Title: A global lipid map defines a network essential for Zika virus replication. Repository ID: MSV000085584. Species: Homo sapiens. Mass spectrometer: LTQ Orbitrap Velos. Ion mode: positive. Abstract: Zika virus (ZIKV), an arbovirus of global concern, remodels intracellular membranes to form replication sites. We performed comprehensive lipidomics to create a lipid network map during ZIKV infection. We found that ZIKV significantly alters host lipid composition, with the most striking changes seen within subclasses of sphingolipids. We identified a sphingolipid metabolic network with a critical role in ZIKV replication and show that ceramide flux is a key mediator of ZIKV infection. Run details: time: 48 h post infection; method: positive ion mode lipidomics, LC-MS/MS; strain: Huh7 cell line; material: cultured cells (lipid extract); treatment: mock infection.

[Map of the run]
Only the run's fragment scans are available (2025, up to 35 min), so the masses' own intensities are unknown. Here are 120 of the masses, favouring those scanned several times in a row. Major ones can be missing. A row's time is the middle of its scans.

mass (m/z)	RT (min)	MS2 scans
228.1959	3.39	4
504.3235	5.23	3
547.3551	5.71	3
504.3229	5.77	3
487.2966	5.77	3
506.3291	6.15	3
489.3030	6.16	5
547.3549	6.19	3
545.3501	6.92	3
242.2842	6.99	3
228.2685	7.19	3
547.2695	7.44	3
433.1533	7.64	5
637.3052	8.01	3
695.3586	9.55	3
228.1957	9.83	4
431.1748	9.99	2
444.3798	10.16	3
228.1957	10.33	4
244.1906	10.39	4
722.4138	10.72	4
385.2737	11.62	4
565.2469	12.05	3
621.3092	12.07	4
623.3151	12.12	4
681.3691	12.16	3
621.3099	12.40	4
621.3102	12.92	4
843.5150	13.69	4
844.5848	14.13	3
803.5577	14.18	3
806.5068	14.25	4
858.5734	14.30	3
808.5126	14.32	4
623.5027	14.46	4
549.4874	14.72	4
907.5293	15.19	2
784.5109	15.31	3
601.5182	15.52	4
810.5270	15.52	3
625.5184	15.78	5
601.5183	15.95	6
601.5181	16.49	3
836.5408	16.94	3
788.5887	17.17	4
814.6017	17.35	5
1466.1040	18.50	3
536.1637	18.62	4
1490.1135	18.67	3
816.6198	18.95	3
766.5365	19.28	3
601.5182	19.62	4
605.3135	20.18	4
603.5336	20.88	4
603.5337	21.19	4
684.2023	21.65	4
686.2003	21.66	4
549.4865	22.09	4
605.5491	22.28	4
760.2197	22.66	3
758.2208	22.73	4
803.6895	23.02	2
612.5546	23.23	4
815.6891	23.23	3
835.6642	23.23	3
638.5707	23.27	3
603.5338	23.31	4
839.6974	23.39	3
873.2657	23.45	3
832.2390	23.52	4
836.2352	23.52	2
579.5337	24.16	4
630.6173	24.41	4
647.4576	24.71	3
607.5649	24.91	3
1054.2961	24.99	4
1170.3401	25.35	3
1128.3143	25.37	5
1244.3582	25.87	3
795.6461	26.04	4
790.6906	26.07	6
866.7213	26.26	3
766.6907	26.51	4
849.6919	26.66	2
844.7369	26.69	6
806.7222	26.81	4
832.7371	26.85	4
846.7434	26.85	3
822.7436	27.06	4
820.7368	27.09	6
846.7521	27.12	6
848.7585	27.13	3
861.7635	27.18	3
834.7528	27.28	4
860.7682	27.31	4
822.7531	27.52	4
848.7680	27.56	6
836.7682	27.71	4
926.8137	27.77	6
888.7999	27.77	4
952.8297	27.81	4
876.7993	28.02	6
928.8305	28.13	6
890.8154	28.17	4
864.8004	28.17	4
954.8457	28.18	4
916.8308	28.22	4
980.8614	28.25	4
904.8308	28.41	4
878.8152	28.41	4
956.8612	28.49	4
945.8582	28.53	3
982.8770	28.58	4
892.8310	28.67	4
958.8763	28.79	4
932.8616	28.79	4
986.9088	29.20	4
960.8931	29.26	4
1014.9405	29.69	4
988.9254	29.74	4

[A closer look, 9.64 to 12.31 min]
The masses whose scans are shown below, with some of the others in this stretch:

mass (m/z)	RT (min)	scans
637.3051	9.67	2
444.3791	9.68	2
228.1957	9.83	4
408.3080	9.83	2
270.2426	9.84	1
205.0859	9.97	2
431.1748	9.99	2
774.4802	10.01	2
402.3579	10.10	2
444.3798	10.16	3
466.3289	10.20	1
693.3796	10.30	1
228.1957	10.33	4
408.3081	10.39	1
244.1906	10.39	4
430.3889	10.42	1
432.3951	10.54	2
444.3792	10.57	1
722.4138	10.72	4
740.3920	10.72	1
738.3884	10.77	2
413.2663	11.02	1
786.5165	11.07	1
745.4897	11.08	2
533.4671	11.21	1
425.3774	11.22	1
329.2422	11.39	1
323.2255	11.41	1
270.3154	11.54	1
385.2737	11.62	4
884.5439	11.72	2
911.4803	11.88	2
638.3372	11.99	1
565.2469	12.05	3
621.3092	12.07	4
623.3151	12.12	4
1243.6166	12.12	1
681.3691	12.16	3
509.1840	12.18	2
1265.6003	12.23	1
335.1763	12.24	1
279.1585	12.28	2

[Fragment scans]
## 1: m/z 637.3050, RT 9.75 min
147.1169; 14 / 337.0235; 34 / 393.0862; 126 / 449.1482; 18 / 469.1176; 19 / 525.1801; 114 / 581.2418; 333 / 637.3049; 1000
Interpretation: Losses from the precursor: C4H8 to 581.2418. Formula candidates: C29H49O15+, score 0.87. If right, neutral C29H48O15, [M+H]+. Under C29H49O15+: peaks explained: 581.2418 C25H41O15+, 525.1801 C21H33O15+, 469.1176 C17H25O15+, 449.1482 C15H29O15+, 393.0862 C11H21O15+, 147.1169 C11H15+.

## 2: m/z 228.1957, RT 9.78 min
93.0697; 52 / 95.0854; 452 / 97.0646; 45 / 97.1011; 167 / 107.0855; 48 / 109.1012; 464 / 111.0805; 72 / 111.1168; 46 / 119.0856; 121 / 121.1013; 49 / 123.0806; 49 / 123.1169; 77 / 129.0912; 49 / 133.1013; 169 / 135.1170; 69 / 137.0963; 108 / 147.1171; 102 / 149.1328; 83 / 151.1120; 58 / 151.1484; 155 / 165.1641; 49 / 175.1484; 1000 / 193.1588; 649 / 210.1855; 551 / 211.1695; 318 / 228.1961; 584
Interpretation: The ion is C13H26NO2+. Confidence 1.00. Likely class: Fatty Acyls.
Annotated peaks:
- 93.0697 C7H9+
- 95.0854 C7H11+
- 97.0646 C6H9O+
- 97.1011 C7H13+
- 107.0855 C8H11+
- 109.1012 C8H13+
- 111.0805 C7H11O+
- 111.1168 C8H15+
- 119.0856 C9H11+
- 121.1013 C9H13+
- 123.0806 C8H11O+
- 123.1169 C9H15+
- 129.0912 C7H13O2+ (loss of C6H13N)
- 133.1013 C10H13+
- 135.1170 C10H15+
- 147.1171 C11H15+
- 149.1328 C11H17+
- 151.1120 C10H15O+
- 151.1484 C11H19+ (loss of C2H7NO2)
- 165.1641 C12H21+ (loss of CH5NO2)
- 175.1484 C13H19+ (loss of 2 H2O + NH3)
- 193.1588 C13H21O+ (loss of H2O + NH3)
- 210.1855 C13H24NO+ (loss of H2O)
- 211.1695 C13H23O2+ (loss of NH3)
- 228.1961 C13H26NO2+ (precursor)

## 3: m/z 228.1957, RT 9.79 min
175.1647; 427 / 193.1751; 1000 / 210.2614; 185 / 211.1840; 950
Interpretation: Best ion formula, uncertain: C13H26NO2+. This scan alone may not settle the call. Some main peaks are unassigned, so the spectrum may be mixed.

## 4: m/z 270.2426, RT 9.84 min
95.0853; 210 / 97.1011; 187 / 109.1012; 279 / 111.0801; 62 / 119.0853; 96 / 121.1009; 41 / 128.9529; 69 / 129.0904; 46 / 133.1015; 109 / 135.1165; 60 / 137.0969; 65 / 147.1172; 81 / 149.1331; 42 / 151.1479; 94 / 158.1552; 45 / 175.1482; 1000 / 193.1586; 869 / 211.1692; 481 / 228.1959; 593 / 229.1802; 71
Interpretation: The ion is C16H32NO2+. Confidence 0.99.
Annotated peaks:
- 95.0853 C7H11+
- 97.1011 C7H13+
- 109.1012 C8H13+
- 111.0801 C7H11O+
- 119.0853 C9H11+
- 121.1009 C9H13+
- 129.0904 C7H13O2+
- 133.1015 C10H13+
- 135.1165 C10H15+
- 137.0969 C9H13O+
- 147.1172 C11H15+
- 151.1479 C11H19+
- 175.1482 C13H19+
- 193.1586 C13H21O+
- 211.1692 C13H23O2+ (loss of C3H9N)
- 228.1959 C13H26NO2+ (loss of C3H6)

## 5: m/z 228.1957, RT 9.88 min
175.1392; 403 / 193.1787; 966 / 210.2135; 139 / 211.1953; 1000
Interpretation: The ion is C13H26NO2+. This scan alone may not settle the call. Some main peaks are unassigned, so the spectrum may be mixed.

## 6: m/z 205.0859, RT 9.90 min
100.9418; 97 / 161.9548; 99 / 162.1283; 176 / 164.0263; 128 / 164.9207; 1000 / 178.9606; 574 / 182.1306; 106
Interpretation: Reads as inorganic or metal-containing ion. Confidence 0.80.

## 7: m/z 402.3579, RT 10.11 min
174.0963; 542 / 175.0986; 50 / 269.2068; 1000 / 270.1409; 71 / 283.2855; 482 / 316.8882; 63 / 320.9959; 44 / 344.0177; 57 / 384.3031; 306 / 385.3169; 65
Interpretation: The ion is C23H48NO4+. This scan alone may not settle the call. Some main peaks are unassigned, so the spectrum may be mixed.

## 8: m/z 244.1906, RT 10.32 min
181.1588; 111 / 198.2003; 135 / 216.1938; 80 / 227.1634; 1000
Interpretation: The ion is C13H26NO3+. Confidence 0.98.
Annotated peaks:
- 181.1588 C12H21O+ (loss of CH5NO2)
- 227.1634 C13H23O3+ (loss of NH3)

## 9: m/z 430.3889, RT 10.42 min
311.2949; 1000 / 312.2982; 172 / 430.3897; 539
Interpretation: Best ion formula, uncertain: C25H52NO4+. Confidence 0.80.
Ranked candidates:
- bis(2-hydroxyethyl)-methyl-(2-octadecanoyloxyethyl)azanium, CCCCCCCCCCCCCCCCCC(=O)OCC[N+](C)(CCO)CCO as [M]+: 23%
- 2-(2-prop-2-enoxyethoxy)ethyl octadecanoate, C=CCOCCOCCOC(=O)CCCCCCCCCCCCCCCCC as [M+NH4]+: 7%
- not listed: 70%
Annotated peaks:
- 311.2949 C20H39O2+
- 430.3897 C25H52NO4+ (precursor)

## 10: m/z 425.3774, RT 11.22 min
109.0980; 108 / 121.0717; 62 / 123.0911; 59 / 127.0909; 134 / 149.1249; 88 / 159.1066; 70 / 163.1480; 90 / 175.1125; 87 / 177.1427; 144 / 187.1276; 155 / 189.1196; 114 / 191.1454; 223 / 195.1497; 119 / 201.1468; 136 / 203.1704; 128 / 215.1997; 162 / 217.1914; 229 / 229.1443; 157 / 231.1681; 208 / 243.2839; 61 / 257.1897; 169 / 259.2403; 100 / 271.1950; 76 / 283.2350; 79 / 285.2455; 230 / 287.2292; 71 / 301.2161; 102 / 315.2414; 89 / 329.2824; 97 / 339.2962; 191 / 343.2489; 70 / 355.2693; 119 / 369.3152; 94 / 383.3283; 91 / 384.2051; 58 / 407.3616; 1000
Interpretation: Best ion formula, uncertain: C30H49O+. Some main peaks are unassigned, so the spectrum may be mixed.

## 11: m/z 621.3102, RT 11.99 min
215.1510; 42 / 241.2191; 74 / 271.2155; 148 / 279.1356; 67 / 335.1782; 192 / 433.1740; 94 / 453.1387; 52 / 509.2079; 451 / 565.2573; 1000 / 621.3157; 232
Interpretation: The ion is C33H51O7P2+. This scan alone may not settle the call. Some main peaks are unassigned, so the spectrum may be mixed.

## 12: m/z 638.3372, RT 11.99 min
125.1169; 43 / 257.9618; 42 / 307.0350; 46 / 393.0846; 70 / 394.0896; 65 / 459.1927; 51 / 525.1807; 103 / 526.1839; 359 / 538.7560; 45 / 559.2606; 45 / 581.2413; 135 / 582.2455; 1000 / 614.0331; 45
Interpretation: Best ion formula, uncertain: C33H54NO7P2+. Another ion of the same compound would help confirm this. Some main peaks are unassigned, so the spectrum may be mixed.

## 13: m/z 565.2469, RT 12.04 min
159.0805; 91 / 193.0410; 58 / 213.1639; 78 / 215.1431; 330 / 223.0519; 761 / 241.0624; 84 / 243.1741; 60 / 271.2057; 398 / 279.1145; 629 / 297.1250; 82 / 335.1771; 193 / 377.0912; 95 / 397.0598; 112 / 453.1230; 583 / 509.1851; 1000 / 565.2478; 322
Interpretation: Best ion formula, uncertain: C29H43O7P2+. Confidence 0.58.
Annotated peaks:
- 159.0805 C11H11O+
- 213.1639 C16H21+
- 215.1431 C15H19O+
- 223.0519 C11H12O3P+
- 241.0624 C11H14O4P+
- 243.1741 C17H23O+
- 271.2057 C19H27O+
- 279.1145 C15H20O3P+
- 297.1250 C15H22O4P+
- 335.1771 C19H28O3P+
- 377.0912 C15H23O7P2+
- 397.0598 C17H19O7P2+
- 453.1230 C21H27O7P2+
- 509.1851 C25H35O7P2+ (loss of C4H8)
- 565.2478 C29H43O7P2+ (precursor)

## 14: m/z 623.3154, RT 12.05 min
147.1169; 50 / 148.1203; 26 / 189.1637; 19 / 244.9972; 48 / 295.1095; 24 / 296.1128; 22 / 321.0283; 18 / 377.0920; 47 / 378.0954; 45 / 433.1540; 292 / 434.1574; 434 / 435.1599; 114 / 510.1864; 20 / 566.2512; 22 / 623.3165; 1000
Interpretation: Best ion formula, uncertain: C33H51O7P2+. The selected precursor is its M+2 isotope peak.

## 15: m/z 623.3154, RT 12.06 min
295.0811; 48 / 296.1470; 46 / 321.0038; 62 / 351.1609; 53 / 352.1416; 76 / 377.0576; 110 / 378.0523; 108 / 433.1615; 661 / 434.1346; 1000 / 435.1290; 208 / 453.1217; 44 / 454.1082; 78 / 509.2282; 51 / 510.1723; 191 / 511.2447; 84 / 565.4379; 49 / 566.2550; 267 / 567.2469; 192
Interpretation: Best ion formula, uncertain: C33H51O7P2+. The selected precursor is its M+2 isotope peak.

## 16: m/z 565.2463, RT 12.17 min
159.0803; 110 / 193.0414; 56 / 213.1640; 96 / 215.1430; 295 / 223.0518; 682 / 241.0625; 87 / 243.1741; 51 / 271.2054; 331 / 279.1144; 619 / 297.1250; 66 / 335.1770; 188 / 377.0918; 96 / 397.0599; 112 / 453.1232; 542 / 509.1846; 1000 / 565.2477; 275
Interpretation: Best ion formula, uncertain: C29H43O7P2+. Confidence 0.58.
Annotated peaks:
- 159.0803 C11H11O+
- 213.1640 C16H21+
- 215.1430 C15H19O+
- 223.0518 C11H12O3P+
- 241.0625 C11H14O4P+
- 243.1741 C17H23O+
- 271.2054 C19H27O+
- 279.1144 C15H20O3P+
- 297.1250 C15H22O4P+
- 335.1770 C19H28O3P+
- 377.0918 C15H23O7P2+
- 397.0599 C17H19O7P2+
- 453.1232 C21H27O7P2+
- 509.1846 C25H35O7P2+ (loss of C4H8)
- 565.2477 C29H43O7P2+ (precursor)

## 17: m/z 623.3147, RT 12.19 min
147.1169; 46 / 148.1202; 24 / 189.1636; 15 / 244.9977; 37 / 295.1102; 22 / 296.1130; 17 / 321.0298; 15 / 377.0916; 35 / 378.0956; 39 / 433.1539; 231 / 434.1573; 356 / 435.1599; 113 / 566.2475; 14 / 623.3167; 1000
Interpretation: Best ion formula, uncertain: C33H51O7P2+. The selected precursor is its M+2 isotope peak.

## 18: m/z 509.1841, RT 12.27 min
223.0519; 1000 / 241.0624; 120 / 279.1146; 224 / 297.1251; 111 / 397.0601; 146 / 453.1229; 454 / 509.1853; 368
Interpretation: Reads as metal adduct ion. Confidence 0.66.

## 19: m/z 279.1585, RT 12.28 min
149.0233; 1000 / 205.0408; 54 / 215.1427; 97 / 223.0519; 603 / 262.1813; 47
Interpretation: [M+H]+ of C16H22O4; a weak lead is Dibutyl phthalate, CCCCOC(=O)c1ccccc1C(=O)OCCCC or something close to it. Confidence 0.60.
Annotated peaks:
- 149.0233 C8H5O3+
- 215.1427 C15H19O+ (loss of CH2O2 + H2O)

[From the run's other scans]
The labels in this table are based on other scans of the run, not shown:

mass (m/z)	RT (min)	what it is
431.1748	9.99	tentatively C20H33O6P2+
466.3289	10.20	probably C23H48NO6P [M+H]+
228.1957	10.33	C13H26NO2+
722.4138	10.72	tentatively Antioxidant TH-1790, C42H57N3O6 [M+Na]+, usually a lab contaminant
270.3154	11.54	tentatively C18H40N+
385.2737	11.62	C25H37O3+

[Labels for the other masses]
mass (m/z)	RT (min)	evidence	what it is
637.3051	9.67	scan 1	unlabelled
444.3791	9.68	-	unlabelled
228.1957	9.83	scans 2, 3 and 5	C13H26NO2+
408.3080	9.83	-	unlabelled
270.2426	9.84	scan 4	C16H32NO2+
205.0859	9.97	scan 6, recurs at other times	probably an inorganic or metal-containing ion (perhaps background, or a peak's tail)
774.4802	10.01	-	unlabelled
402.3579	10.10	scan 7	probably C23H48NO4+ (the spectrum may be mixed)
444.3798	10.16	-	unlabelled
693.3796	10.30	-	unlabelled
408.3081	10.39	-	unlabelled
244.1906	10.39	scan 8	C13H26NO3+
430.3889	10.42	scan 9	tentatively C25H52NO4+
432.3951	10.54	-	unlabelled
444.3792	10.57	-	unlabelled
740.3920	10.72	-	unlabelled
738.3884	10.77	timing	probably [M+K]+ of the molecule that gives 722.4138 (tentatively Antioxidant TH-1790), usually a lab contaminant
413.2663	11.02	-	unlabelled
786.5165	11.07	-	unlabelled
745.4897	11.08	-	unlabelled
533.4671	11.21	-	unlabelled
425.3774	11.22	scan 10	tentatively C30H49O+ (the spectrum may be mixed)
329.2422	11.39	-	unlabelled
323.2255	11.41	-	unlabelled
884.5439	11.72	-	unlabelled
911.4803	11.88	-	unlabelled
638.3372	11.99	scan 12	tentatively C33H54NO7P2+ (the spectrum may be mixed)
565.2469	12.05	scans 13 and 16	tentatively C29H43O7P2+
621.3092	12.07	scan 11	probably C33H51O7P2+ (the spectrum may be mixed)
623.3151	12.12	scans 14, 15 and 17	perhaps an isotope peak of C33H51O7P2+
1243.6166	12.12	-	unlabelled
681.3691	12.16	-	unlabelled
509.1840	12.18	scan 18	probably a metal adduct ion
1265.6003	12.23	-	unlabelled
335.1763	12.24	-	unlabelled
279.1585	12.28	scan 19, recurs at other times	tentatively Dibutyl phthalate or an isomer, C16H22O4 [M+H]+, usually a lab contaminant (perhaps background, or a peak's tail)

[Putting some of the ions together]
- At 10.72 min, 2 masses probably come from one molecule, tentatively Antioxidant TH-1790 (C42H57N3O6), usually a lab contaminant: 722.4138 [M+Na]+ and 738.3884 [M+K]+.